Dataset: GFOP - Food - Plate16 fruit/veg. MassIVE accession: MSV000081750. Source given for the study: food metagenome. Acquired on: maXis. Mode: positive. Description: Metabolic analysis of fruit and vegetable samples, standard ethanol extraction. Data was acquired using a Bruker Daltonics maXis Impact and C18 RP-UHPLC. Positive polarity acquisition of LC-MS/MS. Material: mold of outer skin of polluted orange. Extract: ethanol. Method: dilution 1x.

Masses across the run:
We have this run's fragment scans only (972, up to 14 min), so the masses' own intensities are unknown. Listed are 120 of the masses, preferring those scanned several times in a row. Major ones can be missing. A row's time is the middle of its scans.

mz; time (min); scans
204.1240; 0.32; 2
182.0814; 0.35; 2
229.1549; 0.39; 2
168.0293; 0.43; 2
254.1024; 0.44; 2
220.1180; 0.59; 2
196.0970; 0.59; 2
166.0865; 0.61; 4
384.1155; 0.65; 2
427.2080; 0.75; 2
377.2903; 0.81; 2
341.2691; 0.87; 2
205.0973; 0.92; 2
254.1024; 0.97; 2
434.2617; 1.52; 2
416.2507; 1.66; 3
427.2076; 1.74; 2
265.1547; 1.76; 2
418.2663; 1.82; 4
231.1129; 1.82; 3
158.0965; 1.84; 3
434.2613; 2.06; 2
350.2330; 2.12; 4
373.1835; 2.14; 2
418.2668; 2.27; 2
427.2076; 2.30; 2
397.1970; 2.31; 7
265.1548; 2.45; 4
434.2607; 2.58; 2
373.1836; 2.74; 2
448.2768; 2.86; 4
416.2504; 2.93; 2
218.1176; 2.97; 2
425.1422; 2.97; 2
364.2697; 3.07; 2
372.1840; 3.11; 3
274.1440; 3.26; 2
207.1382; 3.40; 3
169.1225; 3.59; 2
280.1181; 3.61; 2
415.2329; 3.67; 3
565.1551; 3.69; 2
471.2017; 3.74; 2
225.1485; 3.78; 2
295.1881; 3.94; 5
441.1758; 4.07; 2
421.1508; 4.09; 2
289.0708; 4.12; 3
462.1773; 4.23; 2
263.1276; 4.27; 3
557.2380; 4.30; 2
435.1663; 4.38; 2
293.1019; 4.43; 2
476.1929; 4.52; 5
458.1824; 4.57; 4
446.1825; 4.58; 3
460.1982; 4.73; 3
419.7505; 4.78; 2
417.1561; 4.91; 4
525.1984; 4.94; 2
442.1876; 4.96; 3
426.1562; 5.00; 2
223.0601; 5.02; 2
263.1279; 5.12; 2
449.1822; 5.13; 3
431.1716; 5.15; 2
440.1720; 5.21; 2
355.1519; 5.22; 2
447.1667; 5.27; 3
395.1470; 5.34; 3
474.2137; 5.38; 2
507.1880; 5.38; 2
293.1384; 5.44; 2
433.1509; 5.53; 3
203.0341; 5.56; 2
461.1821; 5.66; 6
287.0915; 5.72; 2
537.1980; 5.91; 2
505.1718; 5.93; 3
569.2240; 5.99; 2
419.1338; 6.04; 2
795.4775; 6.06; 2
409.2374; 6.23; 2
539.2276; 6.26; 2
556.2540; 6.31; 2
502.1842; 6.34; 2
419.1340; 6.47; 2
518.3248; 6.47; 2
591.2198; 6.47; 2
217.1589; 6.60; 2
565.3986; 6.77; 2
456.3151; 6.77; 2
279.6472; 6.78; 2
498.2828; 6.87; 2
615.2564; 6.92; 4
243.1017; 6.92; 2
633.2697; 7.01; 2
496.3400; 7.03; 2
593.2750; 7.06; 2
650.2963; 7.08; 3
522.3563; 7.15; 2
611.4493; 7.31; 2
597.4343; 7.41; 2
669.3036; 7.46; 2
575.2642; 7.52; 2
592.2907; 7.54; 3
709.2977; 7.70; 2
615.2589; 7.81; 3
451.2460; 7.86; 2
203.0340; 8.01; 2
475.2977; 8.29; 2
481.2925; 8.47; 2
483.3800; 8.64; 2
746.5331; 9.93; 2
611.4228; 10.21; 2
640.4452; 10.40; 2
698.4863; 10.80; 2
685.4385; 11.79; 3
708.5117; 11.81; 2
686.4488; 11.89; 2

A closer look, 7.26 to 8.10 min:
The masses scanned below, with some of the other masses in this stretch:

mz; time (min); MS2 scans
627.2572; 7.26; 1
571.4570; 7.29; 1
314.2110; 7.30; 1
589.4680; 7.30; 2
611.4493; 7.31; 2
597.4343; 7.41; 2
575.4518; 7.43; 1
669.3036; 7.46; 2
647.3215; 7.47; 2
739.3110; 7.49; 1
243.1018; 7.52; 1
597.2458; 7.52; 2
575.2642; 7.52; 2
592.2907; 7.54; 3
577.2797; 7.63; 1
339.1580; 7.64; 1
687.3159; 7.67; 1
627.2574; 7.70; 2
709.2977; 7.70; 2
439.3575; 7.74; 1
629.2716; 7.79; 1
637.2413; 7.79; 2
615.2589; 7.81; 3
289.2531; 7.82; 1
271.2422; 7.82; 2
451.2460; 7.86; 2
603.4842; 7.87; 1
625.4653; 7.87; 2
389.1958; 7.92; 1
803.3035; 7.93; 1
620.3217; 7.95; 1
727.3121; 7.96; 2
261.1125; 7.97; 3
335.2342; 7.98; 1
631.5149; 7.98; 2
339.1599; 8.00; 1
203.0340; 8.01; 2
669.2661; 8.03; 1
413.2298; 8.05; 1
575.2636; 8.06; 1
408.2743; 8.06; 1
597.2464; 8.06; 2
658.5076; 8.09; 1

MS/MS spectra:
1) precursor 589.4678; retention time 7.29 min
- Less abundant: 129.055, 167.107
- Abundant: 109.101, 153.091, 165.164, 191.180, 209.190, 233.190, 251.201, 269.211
Small ions: 167.107 C10H15O2+, 165.164 C12H21+, 153.091 C9H13O2+, 129.055 C6H9O3+, 109.101 C8H13+. Tentative formulas, best first: C33H65O8+, score 0.85. Top candidate: [M+H]+ of C33H64O8.

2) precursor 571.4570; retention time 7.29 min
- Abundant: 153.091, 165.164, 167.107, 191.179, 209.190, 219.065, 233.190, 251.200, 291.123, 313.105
Small ions: 165.164 C12H21+.

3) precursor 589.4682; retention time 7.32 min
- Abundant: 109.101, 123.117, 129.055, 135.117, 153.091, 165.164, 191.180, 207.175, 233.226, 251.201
Small ions: 165.164 C12H21+, 153.091 C9H13O2+, 129.055 C6H9O3+, 123.117 C9H15+, 109.101 C8H13+.

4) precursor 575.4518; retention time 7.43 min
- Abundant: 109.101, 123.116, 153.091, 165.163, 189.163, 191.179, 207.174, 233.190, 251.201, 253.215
Small ions: 165.163 C12H21+.

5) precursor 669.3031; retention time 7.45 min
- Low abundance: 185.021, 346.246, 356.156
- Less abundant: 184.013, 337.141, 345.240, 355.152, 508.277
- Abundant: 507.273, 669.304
Likely formula C38H46O9 ([M+Na]+, ion C38H46NaO9+).
Possible structures for C38H46O9 [M+Na]+ (probability): CC(=CCOc1ccc2ccc(=O)oc2c1)CCC(OC(CCC(C)=CCOc1ccc2ccc(=O)oc2c1)C(C)(C)O)C(C)(C)O (in silico): 0.16; none of these: 0.84

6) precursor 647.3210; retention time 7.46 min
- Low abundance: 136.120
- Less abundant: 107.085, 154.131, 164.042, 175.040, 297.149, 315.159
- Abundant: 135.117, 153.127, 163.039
Elutes with scan 5, and the two masses fit one molecule, C38H46O9, as [M+Na]+ there and [M+H]+ here. So this ion is probably C38H47O9+.

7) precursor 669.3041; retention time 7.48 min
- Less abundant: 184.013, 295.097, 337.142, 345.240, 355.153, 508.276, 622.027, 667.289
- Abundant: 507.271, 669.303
Likely formula C38H46O9 ([M+Na]+, ion C38H46NaO9+).
Possible structures for C38H46O9 [M+Na]+ (probability): CC(=CCOc1ccc2ccc(=O)oc2c1)CCC(OC(CCC(C)=CCOc1ccc2ccc(=O)oc2c1)C(C)(C)O)C(C)(C)O (in silico): 0.16; none of these: 0.84

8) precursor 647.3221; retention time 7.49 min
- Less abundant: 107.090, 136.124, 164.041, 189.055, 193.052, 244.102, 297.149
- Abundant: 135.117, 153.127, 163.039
Elutes with scan 5, and together they fit one molecule, C38H46O9, as [M+Na]+ there and [M+H]+ here. The ion is then C38H47O9+.

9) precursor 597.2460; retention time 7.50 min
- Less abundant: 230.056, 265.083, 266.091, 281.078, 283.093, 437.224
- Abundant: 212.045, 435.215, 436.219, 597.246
Likely formula C34H38O8 ([M+Na]+, ion C34H38NaO8+). Likely class: Coumarins and derivatives.

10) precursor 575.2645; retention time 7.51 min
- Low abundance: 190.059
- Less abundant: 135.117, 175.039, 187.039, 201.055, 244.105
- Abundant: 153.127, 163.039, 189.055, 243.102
Comes out with scan 9, and the two masses fit one molecule, C34H38O8, as [M+Na]+ there and [M+H]+ here. The ion is then C34H39O8+.

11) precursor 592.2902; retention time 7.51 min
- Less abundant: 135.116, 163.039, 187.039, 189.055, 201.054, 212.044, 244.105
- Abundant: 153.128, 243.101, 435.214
Appears at about the same time as scan 9, and the two masses fit one molecule, C34H38O8, as [M+Na]+ there and [M+NH4]+ here. The ion is then C34H42NO8+.

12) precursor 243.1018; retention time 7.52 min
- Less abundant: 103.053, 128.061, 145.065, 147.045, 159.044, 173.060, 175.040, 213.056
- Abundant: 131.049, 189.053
Tentative composition C15H15O3+. The call may need more than this one scan.

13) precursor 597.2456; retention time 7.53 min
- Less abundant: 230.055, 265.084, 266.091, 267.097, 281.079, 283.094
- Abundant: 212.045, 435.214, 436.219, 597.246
Likely formula C34H38O8 ([M+Na]+, ion C34H38NaO8+). Likely class: Coumarins and derivatives.

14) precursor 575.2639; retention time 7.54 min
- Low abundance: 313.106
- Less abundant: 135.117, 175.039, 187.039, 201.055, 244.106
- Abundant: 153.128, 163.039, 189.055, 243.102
Appears at about the same time as scan 9, and the two masses fit one molecule, C34H38O8, as [M+Na]+ there and [M+H]+ here. That would make the ion C34H39O8+.

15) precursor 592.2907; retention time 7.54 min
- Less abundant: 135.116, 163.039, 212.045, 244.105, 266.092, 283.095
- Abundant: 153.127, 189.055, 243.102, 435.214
Elutes with scan 9, and together they fit one molecule, C34H38O8, as [M+Na]+ there and [M+NH4]+ here. The ion is then C34H42NO8+.

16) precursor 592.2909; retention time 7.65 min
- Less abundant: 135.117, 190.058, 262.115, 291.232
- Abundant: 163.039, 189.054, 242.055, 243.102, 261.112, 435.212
Elutes with scan 9, and together they fit one molecule, C34H38O8, as [M+Na]+ there and [M+NH4]+ here. From this scan alone: Small ions: 135.117 C10H15+.

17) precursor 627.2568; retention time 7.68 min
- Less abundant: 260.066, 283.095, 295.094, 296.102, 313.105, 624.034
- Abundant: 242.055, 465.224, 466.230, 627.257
Tentative composition C35H40NaO9+.

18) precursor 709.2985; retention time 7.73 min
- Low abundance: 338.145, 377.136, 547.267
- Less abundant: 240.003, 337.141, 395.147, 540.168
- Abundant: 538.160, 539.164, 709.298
Likely formula C40H46O10 ([M+Na]+, ion C40H46NaO10+).
Possible structures for C40H46O10 [M+Na]+ (probability): CC(=CCOc1c2c(cc3occc13)OC1(C=C2)OC(CCC(C)=CCOc2ccc3ccc(=O)oc3c2)C(C)(C)O1)CCC(O)C(C)(C)O (in silico): 0.11; none of these: 0.89

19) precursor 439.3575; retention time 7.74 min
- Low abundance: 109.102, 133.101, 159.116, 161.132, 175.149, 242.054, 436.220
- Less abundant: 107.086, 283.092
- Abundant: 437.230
Tentative composition C30H47O2+. Much of the strong signal is not assigned to this ion.

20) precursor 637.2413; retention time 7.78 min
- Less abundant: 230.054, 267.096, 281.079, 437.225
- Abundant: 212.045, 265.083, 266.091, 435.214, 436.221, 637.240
Tentative composition C36H38NaO9+.

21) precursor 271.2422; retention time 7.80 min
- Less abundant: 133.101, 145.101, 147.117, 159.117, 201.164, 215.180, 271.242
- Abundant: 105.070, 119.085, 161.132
Ion formula C20H31+; adduct and structure open.

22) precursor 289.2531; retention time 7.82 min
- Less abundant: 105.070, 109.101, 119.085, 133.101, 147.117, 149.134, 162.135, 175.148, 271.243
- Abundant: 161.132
Ion formula C20H33O+; adduct and structure open.

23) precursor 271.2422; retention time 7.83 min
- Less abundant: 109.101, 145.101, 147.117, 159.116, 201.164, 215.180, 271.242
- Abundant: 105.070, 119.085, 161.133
Ion formula C20H31+; adduct and structure open.

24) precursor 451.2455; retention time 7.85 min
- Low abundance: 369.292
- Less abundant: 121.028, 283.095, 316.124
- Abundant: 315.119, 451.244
Tentative composition C26H36NaO5+.

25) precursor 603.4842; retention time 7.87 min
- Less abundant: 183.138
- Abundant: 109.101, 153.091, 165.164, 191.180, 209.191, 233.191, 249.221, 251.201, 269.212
Small ions: 165.164 C12H21+, 153.091 C9H13O2+, 109.101 C8H13+.

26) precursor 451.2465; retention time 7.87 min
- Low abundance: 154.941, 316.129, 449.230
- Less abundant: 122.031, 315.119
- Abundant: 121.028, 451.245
Tentative composition C26H36NaO5+. This scan alone may not settle the call.

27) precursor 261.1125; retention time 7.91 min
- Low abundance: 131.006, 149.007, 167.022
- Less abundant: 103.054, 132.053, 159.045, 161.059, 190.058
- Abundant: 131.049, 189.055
Ion formula C15H17O4+; adduct and structure open. Likely class: Coumarins and derivatives.

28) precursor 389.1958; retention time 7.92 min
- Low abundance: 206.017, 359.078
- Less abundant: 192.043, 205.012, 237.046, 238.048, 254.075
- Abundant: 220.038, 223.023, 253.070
Likely formula C22H28O6 ([M+H]+, ion C22H29O6+).

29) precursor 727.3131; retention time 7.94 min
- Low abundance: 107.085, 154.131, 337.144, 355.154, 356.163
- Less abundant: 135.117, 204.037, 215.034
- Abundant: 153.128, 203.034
Ion formula C42H47O11+; adduct and structure open. Likely class: Coumarins and derivatives.

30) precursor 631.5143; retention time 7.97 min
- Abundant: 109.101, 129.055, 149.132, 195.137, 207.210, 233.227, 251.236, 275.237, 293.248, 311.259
Small ions: 149.132 C11H17+, 129.055 C6H9O3+, 109.101 C8H13+. Tentative formulas, best first: C36H71O8+, score 0.84. Top candidate: [M+H]+ of C36H70O8.

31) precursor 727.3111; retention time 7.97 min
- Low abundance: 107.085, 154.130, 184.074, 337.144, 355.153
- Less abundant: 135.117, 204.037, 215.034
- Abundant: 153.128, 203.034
Ion formula C42H47O11+; adduct and structure open. Likely class: Coumarins and derivatives.

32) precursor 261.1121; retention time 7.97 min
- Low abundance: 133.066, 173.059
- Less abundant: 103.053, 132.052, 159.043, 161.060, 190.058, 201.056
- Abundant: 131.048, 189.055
Ion formula C15H17O4+; adduct and structure open. Likely class: Coumarins and derivatives.

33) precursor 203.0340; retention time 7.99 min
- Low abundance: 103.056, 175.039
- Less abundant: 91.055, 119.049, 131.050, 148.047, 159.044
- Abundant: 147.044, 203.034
Ion formula C11H7O4+; adduct and structure open. Likely class: Coumarins and derivatives.

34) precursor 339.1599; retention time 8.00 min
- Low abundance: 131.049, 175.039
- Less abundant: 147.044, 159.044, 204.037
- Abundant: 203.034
[M+H]+ of C21H22O4, probably Bergamottin, CC(C)=CCCC(C)=CCOc1c2ccoc2cc2oc(=O)ccc12.
Possible structures for C21H22O4 [M+H]+ (probability): Bergamottin, CC(C)=CCCC(C)=CCOc1c2ccoc2cc2oc(=O)ccc12: 0.72; none of these: 0.28

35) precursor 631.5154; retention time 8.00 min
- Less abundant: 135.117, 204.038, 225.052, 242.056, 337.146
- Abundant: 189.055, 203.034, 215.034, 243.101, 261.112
Small ions: 135.117 C10H15+.

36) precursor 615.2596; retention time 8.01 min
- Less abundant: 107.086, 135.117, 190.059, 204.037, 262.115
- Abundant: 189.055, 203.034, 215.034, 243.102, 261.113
Tentative composition C36H39O9+. This ion alone may not settle the call.

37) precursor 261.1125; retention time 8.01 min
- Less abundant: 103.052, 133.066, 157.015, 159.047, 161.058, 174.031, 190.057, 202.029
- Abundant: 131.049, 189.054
Ion formula C15H17O4+; adduct and structure open. Likely class: Coumarins and derivatives.

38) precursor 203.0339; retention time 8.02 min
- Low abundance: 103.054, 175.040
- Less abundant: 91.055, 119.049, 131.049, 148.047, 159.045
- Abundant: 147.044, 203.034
Ion formula C11H7O4+; adduct and structure open. Likely class: Coumarins and derivatives.

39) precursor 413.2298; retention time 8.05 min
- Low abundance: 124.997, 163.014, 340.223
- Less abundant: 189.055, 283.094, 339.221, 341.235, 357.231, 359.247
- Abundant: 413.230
Not annotated.

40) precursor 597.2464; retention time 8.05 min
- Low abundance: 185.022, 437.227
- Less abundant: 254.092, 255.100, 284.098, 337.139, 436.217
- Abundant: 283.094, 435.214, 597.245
Likely formula C34H38O8 ([M+Na]+, ion C34H38NaO8+). Likely class: Coumarins and derivatives.

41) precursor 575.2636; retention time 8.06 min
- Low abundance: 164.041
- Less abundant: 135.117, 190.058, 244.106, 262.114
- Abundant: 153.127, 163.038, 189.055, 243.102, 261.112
Comes out with scan 40, and together they fit one molecule, C34H38O8, as [M+Na]+ there and [M+H]+ here. So this ion is probably C34H39O8+.

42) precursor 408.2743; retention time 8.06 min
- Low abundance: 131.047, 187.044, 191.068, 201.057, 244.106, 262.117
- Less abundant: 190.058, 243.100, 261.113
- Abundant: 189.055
Ion formula C23H38NO5+; adduct and structure open.

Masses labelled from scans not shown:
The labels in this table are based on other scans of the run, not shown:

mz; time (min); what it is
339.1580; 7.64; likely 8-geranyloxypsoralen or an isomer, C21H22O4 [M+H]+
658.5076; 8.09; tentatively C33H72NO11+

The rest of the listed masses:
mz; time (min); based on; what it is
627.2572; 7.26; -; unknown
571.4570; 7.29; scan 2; unknown
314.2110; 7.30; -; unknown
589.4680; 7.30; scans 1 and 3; unknown
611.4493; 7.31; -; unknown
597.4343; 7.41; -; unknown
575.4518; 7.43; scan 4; unknown
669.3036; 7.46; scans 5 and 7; probably C38H46O9 [M+Na]+
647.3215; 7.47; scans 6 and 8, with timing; probably [M+H]+ of the molecule that gives 669.3036 (C38H46O9)
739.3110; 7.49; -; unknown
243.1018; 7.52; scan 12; tentatively C15H15O3+
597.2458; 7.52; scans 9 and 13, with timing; probably [M+Na]+ of the molecule that gives 575.2642 (C34H38O8)
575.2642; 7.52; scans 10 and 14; probably C34H38O8 [M+H]+
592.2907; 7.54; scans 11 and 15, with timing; probably [M+NH4]+ of the molecule that gives 575.2642 (C34H38O8)
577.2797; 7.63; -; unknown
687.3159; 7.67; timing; probably [M+H]+ of the molecule that gives 709.2977 (C40H46O10)
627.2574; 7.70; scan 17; tentatively C35H40NaO9+
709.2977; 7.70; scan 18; probably C40H46O10 [M+Na]+
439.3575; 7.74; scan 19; tentatively C30H47O2+ (the spectrum may be mixed)
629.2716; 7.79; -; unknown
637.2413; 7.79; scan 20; tentatively C36H38NaO9+
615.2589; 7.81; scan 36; tentatively C36H39O9+
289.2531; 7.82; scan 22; C20H33O+
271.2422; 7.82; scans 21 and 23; C20H31+
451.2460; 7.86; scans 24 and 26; tentatively C26H36NaO5+
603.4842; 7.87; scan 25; unknown
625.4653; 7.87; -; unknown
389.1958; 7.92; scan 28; probably C22H28O6 [M+H]+
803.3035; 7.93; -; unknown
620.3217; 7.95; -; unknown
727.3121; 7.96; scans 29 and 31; C42H47O11+
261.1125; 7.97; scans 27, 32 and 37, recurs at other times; C15H17O4+ (perhaps background, or a peak's tail)
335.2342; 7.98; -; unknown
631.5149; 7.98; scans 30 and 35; unknown
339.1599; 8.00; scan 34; likely Bergamottin, C21H22O4 [M+H]+
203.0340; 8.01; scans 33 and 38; C11H7O4+
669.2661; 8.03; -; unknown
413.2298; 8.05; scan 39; unknown
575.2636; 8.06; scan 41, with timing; probably [M+H]+ of the molecule that gives 597.2464 (C34H38O8)
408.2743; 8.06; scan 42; C23H38NO5+
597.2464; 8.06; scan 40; probably C34H38O8 [M+Na]+

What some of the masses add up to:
- At 7.46 min, 2 masses probably come from one molecule, C38H46O9: 669.3036 [M+Na]+ and 647.3215 [M+H]+.
- At 7.52 min, 3 masses probably come from one molecule, C34H38O8: 575.2642 [M+H]+, 597.2458 [M+Na]+ and 592.2907 [M+NH4]+.
- At 7.70 min, 2 masses probably come from one molecule, C40H46O10: 709.2977 [M+Na]+ and 687.3159 [M+H]+.
- At 8.06 min, 2 masses probably come from one molecule, C34H38O8: 597.2464 [M+Na]+ and 575.2636 [M+H]+.